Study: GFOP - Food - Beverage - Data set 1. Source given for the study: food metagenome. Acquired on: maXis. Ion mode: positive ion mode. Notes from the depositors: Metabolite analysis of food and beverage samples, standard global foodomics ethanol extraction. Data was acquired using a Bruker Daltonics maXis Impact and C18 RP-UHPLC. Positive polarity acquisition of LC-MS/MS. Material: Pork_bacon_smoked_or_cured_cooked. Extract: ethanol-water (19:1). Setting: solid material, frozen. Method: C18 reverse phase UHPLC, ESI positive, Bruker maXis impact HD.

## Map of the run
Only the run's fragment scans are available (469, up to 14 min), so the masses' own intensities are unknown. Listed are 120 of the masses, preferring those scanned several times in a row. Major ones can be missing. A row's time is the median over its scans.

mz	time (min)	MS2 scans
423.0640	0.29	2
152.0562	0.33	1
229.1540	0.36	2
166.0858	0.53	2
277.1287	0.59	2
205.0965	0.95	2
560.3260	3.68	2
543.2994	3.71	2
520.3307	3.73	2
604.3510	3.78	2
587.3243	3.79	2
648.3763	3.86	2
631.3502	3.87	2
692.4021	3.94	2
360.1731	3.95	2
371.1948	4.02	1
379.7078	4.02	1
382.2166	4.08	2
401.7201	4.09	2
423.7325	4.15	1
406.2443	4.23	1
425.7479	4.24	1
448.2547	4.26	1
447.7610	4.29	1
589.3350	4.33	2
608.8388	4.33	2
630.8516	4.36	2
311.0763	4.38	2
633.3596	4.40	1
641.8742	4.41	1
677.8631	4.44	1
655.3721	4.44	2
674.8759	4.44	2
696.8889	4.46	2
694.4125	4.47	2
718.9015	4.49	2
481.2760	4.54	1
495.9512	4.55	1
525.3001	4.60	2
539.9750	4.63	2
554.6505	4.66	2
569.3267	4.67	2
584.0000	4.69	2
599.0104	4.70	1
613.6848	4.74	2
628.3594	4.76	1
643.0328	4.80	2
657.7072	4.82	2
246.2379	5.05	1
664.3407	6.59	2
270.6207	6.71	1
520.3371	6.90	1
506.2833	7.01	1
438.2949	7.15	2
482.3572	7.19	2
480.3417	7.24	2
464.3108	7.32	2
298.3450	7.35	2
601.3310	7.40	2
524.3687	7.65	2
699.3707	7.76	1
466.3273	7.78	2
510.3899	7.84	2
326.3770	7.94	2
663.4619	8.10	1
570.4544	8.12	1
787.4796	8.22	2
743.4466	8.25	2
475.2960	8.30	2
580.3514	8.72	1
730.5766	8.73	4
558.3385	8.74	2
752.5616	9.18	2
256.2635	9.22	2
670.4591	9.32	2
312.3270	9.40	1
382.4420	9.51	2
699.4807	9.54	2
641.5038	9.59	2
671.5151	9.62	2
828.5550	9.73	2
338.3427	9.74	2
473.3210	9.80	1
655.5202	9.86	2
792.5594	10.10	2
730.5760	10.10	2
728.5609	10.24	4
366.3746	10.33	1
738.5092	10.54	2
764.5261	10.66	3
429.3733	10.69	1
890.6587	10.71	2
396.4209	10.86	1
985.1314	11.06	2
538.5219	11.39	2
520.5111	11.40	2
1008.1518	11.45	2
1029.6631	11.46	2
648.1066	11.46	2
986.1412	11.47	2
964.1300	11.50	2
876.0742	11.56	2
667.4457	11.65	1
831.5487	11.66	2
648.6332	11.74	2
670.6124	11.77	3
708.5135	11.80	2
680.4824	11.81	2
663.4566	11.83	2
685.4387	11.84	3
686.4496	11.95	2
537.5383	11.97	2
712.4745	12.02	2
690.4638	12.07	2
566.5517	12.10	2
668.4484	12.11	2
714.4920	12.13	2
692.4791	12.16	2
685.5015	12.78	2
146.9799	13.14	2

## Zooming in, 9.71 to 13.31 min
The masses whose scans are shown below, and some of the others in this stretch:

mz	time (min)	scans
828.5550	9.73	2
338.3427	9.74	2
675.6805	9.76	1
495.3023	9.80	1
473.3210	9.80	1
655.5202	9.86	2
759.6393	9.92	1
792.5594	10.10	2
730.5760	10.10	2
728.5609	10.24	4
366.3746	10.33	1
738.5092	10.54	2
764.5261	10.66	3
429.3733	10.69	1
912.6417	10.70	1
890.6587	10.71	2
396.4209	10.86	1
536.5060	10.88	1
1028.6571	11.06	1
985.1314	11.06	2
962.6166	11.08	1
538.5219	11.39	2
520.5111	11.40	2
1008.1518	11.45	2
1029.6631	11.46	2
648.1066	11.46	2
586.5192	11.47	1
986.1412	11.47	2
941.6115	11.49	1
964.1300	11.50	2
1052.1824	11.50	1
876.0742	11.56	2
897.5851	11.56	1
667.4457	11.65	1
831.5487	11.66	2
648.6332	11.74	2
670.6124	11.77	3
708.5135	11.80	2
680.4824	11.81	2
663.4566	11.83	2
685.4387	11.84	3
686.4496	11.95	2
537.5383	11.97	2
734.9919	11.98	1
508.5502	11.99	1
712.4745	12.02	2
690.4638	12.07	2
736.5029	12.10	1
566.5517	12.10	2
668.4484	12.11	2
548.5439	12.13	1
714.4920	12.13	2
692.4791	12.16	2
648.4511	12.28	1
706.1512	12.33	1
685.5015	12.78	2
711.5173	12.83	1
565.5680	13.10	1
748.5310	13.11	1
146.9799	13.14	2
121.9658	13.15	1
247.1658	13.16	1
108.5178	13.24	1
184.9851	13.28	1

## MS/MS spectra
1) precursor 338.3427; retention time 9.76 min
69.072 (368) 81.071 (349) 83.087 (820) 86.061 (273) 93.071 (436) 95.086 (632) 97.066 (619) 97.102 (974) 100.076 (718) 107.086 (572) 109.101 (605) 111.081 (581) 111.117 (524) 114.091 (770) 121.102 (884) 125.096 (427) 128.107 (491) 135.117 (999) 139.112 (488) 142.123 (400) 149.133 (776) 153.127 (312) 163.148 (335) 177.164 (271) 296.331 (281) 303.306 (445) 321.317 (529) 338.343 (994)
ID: Ion formula C22H44NO+; adduct and structure open. (p = 1.00) Likely class: Fatty Acyls.

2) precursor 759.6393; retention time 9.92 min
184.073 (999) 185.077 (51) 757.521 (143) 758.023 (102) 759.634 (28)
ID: Likely formula C43H87N2O6P ([M+H]+, ion C43H88N2O6P+). (p = 1.00) Likely class: Sphingolipids.

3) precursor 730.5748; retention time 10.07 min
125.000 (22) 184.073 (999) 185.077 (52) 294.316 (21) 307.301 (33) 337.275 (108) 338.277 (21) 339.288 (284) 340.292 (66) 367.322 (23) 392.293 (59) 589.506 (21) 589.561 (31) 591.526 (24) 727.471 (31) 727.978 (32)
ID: Assigned ions: 339.288 C21H39O3+, 337.275 C21H37O3+. Ion formula C41H81NO7P+; adduct and structure open. (p = 1.00)

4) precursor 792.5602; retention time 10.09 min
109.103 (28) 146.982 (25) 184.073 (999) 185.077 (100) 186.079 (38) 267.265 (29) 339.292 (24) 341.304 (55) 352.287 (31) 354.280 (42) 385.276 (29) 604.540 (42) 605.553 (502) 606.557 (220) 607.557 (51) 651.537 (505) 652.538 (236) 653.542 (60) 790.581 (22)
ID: Ion formula C45H79NO8P+; adduct and structure open. (p = 0.97)

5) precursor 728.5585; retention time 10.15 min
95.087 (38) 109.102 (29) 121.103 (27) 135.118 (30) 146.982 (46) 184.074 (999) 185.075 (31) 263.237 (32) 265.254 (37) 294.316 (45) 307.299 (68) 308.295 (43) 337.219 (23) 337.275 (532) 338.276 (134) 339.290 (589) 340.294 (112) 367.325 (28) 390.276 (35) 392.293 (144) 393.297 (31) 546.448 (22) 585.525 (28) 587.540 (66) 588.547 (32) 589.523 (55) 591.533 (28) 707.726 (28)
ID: Ion formula C41H79NO7P+; adduct and structure open. (p = 1.00)

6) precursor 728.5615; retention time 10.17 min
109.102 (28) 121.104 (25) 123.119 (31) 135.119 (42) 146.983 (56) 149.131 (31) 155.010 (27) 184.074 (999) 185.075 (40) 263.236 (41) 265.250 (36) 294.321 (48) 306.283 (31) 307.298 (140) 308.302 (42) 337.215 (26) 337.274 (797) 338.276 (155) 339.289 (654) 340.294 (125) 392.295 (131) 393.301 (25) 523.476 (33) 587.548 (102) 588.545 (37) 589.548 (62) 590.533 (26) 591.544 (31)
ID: Ion formula C41H79NO7P+; adduct and structure open. (p = 0.94) Likely class: Glycerophospholipids.

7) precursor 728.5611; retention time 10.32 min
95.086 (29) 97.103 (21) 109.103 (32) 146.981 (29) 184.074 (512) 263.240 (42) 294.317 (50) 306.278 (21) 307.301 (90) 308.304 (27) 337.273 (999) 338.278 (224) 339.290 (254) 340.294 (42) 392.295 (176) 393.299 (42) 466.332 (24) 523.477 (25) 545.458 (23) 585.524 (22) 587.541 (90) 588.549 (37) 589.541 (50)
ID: Assigned product ions: 587.541 C39H71O3+, 339.290 C21H39O3+, 337.273 C21H37O3+. Ion formula C41H79NO7P+; adduct and structure open. (p = 0.94)

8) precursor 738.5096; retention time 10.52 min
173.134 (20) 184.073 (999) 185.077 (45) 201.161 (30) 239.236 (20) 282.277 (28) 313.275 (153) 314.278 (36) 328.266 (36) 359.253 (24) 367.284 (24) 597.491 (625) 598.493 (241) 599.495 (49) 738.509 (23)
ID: Fragment formulas: 597.491 C39H65O4+, 313.275 C19H37O3+. Ion formula C41H73NO8P+; adduct and structure open. (p = 0.99)

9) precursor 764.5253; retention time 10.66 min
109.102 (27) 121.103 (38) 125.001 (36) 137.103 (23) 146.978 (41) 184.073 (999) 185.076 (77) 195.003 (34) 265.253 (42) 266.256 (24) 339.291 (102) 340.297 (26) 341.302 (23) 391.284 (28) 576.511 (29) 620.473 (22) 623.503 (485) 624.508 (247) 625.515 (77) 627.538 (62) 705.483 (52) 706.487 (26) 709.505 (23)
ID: Ion formula C43H75NO8P+; adduct and structure open. (p = 0.99) Likely class: Glycerophospholipids.

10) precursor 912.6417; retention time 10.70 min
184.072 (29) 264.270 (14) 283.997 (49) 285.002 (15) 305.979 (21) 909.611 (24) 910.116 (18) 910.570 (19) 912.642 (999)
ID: PC 46:9, C54H90NO8P, [M+H]+; phosphatidylcholine by its class-specific fragments.

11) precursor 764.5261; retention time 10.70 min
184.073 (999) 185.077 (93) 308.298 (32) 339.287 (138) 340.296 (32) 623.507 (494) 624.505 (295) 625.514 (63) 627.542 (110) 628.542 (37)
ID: Ion formula C43H75NO8P+; adduct and structure open. (p = 0.99) Likely class: Glycerophospholipids.

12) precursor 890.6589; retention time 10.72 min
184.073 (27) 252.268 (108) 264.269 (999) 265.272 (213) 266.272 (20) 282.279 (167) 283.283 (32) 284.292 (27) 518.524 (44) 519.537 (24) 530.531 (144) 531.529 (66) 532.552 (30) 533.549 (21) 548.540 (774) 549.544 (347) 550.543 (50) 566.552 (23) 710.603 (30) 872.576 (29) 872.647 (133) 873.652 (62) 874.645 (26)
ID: Fragment formulas: 548.540 C36H70NO2+, 530.531 C36H68NO+, 282.279 C18H36NO+, 264.269 C18H34N+. Likely formula C48H91NO13 ([M+H]+, ion C48H92NO13+). (p = 0.99)

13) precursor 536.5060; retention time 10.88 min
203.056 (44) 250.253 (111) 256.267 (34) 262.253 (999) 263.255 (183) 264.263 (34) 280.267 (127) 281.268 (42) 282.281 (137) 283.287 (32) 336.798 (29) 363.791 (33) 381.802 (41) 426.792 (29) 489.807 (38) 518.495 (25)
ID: Likely formula C34H65NO3 ([M+H]+, ion C34H66NO3+). (p = 0.97) Likely class: Sphingolipids.

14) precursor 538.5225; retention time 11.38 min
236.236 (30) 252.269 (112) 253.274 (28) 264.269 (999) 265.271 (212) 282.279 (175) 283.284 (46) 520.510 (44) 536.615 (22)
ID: Marker ions: 264.269 d18:1 sphingoid base. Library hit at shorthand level: Cer 18:1;O2/16:0 | C34H67NO3 | [M+H]+.

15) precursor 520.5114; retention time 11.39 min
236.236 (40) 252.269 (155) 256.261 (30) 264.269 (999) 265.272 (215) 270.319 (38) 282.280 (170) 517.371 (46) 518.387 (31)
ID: Elutes with scan 14, and together they fit one molecule, C34H67NO3, as [M+H]+ there and [M+H-H2O]+ here. Peaks explained: 282.280 C18H36NO+, 264.269 C18H34N+, 252.269 C17H34N+. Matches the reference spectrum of Cer 18:1;O2/16:0: C34H67NO3, ion [M+H-H2O]+. Double-bond positions are not determined.

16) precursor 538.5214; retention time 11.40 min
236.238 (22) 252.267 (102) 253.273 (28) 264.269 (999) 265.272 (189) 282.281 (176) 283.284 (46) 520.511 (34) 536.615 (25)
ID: Lipid Cer 18:1;O2/16:0 (C34H67NO3, [M+H]+), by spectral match.

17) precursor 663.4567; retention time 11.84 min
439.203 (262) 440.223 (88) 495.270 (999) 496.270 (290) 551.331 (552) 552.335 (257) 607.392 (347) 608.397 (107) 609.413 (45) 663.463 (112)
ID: Putatively Tris(2,4-di-tert-butylphenyl)phosphate (C42H63O4P, [M+H]+): CC(C)(C)c1ccc(OP(=O)(Oc2ccc(C(C)(C)C)cc2C(C)(C)C)Oc2ccc(C(C)(C)C)cc2C(C)(C)C)c(C(C)(C)C)c1 Regioisomers cannot be ruled out by MS2.

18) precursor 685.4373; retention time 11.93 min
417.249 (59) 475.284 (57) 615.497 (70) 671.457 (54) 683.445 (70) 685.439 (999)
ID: Appears at about the same time as scan 17, and together they fit one molecule, C42H63O4P, as [M+H]+ there and [M+Na]+ here. The ion is then C42H63NaO4P+.

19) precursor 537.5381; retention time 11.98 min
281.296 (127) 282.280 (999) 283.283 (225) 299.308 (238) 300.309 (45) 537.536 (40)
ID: Tentatively N-[2-(hexadecanoylamino)ethyl]hexadecanamide, CCCCCCCCCCCCCCCC(=O)NCCNC(=O)CCCCCCCCCCCCCCC or a related isomer (C34H68N2O2, [M+H]+). (p = 0.68)

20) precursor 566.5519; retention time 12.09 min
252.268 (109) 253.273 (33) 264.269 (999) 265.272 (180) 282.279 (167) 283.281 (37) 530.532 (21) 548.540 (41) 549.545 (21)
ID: Cer 18:1;O2/18:0, C36H71NO3, [M+H]+; ceramide by its class-specific fragments.

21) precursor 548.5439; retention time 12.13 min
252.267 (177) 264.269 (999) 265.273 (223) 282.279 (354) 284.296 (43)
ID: Elutes with scan 20, and together they fit one molecule, C36H71NO3, as [M+H]+ there and [M+H-H2O]+ here. Fragments: 284.296 C18H38NO+, 282.279 C18H36NO+, 264.269 C18H34N+, 252.267 C17H34N+. Likely the lipid Cer 36:1;O2 (C36H71NO3, [M+H-H2O]+). (p = 0.75)

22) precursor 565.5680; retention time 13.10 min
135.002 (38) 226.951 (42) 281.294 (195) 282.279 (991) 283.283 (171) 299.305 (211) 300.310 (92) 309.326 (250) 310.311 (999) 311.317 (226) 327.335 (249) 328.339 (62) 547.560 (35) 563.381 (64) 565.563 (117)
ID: Fragment formulas: 327.335 C20H43N2O+, 310.311 C20H40NO+, 309.326 C20H41N2+, 299.305 C18H39N2O+, 282.279 C18H36NO+, 281.294 C18H37N2+. Tentatively N-[2-(hexadecanoylamino)ethyl]octadecanamide, CCCCCCCCCCCCCCCCCC(=O)NCCNC(=O)CCCCCCCCCCCCCCC or a related isomer (C36H72N2O2, [M+H]+). (p = 0.64)

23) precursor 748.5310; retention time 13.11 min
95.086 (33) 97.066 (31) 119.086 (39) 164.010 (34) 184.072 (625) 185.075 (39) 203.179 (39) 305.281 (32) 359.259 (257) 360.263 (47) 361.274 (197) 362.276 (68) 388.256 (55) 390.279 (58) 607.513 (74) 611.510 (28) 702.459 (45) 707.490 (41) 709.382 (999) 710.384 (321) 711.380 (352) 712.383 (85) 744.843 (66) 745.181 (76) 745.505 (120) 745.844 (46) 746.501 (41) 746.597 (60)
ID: Ion formula C43H75NO7P+; adduct and structure open. Much of the strong signal is not assigned to this ion.

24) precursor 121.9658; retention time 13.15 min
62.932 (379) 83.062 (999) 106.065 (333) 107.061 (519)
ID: Likely inorganic or metal-containing ion. A better scan would help confirm this. (p = 0.77)

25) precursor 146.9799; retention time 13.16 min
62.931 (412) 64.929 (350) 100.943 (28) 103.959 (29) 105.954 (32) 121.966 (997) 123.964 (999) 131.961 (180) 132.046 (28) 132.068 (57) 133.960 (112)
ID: Likely inorganic or metal-containing ion. (p = 0.80)

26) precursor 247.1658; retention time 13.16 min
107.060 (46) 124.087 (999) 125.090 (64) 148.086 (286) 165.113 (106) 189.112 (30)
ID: Best ion formula, uncertain: C12H19N6+. (p = 0.74)

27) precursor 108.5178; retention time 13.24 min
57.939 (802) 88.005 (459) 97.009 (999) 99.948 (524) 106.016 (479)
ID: Likely inorganic or metal-containing ion. A better scan would help confirm this. (p = 0.78)

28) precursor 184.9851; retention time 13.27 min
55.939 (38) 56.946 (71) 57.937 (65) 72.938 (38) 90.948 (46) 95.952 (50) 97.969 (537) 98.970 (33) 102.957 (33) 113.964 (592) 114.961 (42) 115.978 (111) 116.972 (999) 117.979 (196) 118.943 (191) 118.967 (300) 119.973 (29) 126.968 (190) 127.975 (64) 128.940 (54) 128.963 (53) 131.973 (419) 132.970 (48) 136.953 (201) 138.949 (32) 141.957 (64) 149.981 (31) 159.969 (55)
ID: Likely inorganic or metal-containing ion. A better scan would help confirm this. (p = 0.52)

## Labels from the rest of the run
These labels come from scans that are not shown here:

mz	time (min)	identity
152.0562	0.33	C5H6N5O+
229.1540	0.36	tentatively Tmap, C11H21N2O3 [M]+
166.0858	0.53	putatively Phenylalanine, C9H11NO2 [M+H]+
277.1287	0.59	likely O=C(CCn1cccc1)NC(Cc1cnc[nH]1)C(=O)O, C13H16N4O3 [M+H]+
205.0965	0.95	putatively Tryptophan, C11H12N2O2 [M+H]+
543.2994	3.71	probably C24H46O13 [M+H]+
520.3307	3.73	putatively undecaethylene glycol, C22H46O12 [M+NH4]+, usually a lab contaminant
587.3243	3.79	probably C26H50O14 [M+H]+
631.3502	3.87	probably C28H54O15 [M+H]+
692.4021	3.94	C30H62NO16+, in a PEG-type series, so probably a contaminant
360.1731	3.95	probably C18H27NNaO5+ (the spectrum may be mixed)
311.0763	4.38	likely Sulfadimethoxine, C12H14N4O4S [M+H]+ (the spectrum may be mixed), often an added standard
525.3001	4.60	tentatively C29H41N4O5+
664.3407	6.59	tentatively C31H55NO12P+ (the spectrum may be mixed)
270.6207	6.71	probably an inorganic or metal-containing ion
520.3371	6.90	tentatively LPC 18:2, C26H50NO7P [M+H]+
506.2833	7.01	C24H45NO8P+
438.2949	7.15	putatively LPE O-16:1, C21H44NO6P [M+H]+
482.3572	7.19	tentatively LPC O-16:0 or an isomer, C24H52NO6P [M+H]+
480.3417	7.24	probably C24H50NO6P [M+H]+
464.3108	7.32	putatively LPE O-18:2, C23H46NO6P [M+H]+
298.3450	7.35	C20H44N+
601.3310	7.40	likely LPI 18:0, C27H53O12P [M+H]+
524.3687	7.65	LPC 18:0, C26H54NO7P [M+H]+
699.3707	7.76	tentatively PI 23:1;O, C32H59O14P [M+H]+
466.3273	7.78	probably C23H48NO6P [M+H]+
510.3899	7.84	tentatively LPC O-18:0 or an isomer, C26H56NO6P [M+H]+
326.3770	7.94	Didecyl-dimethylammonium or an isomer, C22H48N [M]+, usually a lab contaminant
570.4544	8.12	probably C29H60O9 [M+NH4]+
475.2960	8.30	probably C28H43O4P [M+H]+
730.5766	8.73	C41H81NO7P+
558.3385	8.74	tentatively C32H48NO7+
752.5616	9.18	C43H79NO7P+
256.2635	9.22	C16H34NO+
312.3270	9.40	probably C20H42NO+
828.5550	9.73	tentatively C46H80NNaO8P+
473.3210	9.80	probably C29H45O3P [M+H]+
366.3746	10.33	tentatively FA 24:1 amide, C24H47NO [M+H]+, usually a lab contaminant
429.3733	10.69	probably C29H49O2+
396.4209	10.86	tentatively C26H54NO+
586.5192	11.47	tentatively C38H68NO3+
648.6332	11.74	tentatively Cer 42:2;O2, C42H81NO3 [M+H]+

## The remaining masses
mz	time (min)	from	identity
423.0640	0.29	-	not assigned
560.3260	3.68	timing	probably [M+NH4]+ of the molecule that gives 543.2994 (C24H46O13)
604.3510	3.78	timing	probably [M+NH4]+ of the molecule that gives 587.3243 (C26H50O14)
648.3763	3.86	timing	probably [M+NH4]+ of the molecule that gives 631.3502 (C28H54O15)
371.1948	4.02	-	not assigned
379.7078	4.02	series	likely an ethoxylated polymer, one of a series with steps of C2H4O
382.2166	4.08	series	likely an ethoxylated polymer, one of a series with steps of C2H4O
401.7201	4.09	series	likely an ethoxylated polymer, one of a series with steps of C2H4O
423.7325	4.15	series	likely an ethoxylated polymer, one of a series with steps of C2H4O
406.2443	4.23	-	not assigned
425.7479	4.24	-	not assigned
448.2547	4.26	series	likely an ethoxylated polymer, one of a series with steps of C2H4O
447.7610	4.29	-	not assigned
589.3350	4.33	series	likely an ethoxylated polymer, one of a series with steps of C2H4O
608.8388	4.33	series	likely an ethoxylated polymer, one of a series with steps of C2H4O
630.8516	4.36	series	likely an ethoxylated polymer, one of a series with steps of C2H4O
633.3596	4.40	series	likely an ethoxylated polymer, one of a series with steps of C2H4O
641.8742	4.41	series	likely an ethoxylated polymer, one of a series with steps of C2H4O
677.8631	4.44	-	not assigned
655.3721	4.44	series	likely an ethoxylated polymer, one of a series with steps of C2H4O
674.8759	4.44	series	likely an ethoxylated polymer, one of a series with steps of C2H4O
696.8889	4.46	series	likely an ethoxylated polymer, one of a series with steps of C2H4O
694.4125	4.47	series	likely an ethoxylated polymer, one of a series with steps of C2H4O
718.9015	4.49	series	likely an ethoxylated polymer, one of a series with steps of C2H4O
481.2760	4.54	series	likely an ethoxylated polymer, one of a series with steps of C2H4O
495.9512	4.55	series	likely an ethoxylated polymer, one of a series with steps of C2H4O
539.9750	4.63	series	likely an ethoxylated polymer, one of a series with steps of C2H4O
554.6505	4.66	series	likely an ethoxylated polymer, one of a series with steps of C2H4O
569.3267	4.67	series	likely an ethoxylated polymer, one of a series with steps of C2H4O
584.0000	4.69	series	likely an ethoxylated polymer, one of a series with steps of C2H4O
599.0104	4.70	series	likely an ethoxylated polymer, one of a series with steps of C2H4O
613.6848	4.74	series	likely an ethoxylated polymer, one of a series with steps of C2H4O
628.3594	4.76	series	likely an ethoxylated polymer, one of a series with steps of C2H4O
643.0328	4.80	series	likely an ethoxylated polymer, one of a series with steps of C2H4O
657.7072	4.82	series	likely an ethoxylated polymer, one of a series with steps of C2H4O
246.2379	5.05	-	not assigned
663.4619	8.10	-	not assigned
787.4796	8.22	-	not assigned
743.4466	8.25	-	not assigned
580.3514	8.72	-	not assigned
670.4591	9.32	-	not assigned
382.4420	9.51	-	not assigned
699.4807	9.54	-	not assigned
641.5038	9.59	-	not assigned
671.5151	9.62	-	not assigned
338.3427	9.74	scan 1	C22H44NO+
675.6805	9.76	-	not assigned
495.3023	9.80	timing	probably [M+Na]+ of the molecule that gives 473.3210 (C29H45O3P)
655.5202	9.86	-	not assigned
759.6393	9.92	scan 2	probably C43H87N2O6P [M+H]+
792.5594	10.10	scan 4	C45H79NO8P+
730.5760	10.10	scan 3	C41H81NO7P+
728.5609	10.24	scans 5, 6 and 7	C41H79NO7P+
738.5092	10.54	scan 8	C41H73NO8P+
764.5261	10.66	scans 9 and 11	C43H75NO8P+
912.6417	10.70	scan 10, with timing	PC 46:9, C54H90NO8P [M+H]+, though it may just be [M+Na]+ of the molecule that gives 890.6587 (C48H91NO13)
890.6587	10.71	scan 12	probably C48H91NO13 [M+H]+
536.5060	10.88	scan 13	probably C34H65NO3 [M+H]+
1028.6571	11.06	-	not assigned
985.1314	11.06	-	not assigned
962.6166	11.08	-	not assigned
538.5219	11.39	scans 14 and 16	putatively Cer 18:1;O2/16:0, C34H67NO3 [M+H]+
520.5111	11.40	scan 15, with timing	probably [M+H-H2O]+ of the molecule that gives 538.5219 (putatively Cer 18:1;O2/16:0)
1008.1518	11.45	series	likely an ethoxylated polymer, one of a series with steps of C2H4O
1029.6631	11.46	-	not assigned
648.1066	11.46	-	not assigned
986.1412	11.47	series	likely an ethoxylated polymer, one of a series with steps of C2H4O
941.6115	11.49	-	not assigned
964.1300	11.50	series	likely an ethoxylated polymer, one of a series with steps of C2H4O
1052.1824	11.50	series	likely an ethoxylated polymer, one of a series with steps of C2H4O
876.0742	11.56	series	likely an ethoxylated polymer, one of a series with steps of C2H4O
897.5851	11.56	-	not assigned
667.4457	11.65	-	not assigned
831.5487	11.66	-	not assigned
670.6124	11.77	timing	probably [M+Na]+ of the molecule that gives 648.6332 (tentatively Cer 42:2;O2)
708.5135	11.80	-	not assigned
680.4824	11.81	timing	probably [M+NH4]+ of the molecule that gives 663.4566 (putatively Tris(2,4-di-tert-butylphenyl)phosphate), usually a lab contaminant
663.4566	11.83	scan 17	putatively Tris(2,4-di-tert-butylphenyl)phosphate, C42H63O4P [M+H]+, usually a lab contaminant
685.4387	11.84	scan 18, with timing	probably [M+Na]+ of the molecule that gives 663.4566 (putatively Tris(2,4-di-tert-butylphenyl)phosphate), usually a lab contaminant
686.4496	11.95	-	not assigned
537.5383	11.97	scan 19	tentatively N-[2-(hexadecanoylamino)ethyl]hexadecanamide or an isomer, C34H68N2O2 [M+H]+, usually a lab contaminant
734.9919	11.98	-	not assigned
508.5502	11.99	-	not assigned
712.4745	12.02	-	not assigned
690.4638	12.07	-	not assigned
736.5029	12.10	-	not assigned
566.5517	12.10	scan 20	Cer 18:1;O2/18:0, C36H71NO3 [M+H]+
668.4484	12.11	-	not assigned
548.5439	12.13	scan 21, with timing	probably [M+H-H2O]+ of the molecule that gives 566.5517 (Cer 18:1;O2/18:0)
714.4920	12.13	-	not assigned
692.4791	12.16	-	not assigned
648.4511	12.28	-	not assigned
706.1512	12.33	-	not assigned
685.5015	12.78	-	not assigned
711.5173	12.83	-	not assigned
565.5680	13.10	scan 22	tentatively N-[2-(hexadecanoylamino)ethyl]octadecanamide or an isomer, C36H72N2O2 [M+H]+, usually a lab contaminant
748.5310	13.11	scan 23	probably C43H75NO7P+ (the spectrum may be mixed)
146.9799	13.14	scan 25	probably an inorganic or metal-containing ion
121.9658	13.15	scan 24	probably an inorganic or metal-containing ion
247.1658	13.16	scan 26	tentatively C12H19N6+
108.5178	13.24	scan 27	probably an inorganic or metal-containing ion
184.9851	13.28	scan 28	probably an inorganic or metal-containing ion

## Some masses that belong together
- At 3.71 min, 2 masses probably come from one molecule, C24H46O13: 543.2994 [M+H]+ and 560.3260 [M+NH4]+.
- At 3.79 min, 2 masses probably come from one molecule, C26H50O14: 587.3243 [M+H]+ and 604.3510 [M+NH4]+.
- At 3.87 min, 2 masses probably come from one molecule, C28H54O15: 631.3502 [M+H]+ and 648.3763 [M+NH4]+.
- At 9.80 min, 2 masses probably come from one molecule, C29H45O3P: 473.3210 [M+H]+ and 495.3023 [M+Na]+.
- At 11.39 min, 2 masses probably come from one molecule, putatively Cer 18:1;O2/16:0 (C34H67NO3): 538.5219 [M+H]+ and 520.5111 [M+H-H2O]+.
- At 11.74 min, 2 masses probably come from one molecule, tentatively Cer 42:2;O2 (C42H81NO3): 648.6332 [M+H]+ and 670.6124 [M+Na]+.
- At 11.83 min, 3 masses probably come from one molecule, putatively Tris(2,4-di-tert-butylphenyl)phosphate (C42H63O4P), usually a lab contaminant: 663.4566 [M+H]+, 685.4387 [M+Na]+ and 680.4824 [M+NH4]+.
- At 12.10 min, 2 masses probably come from one molecule, Cer 18:1;O2/18:0 (C36H71NO3): 566.5517 [M+H]+ and 548.5439 [M+H-H2O]+.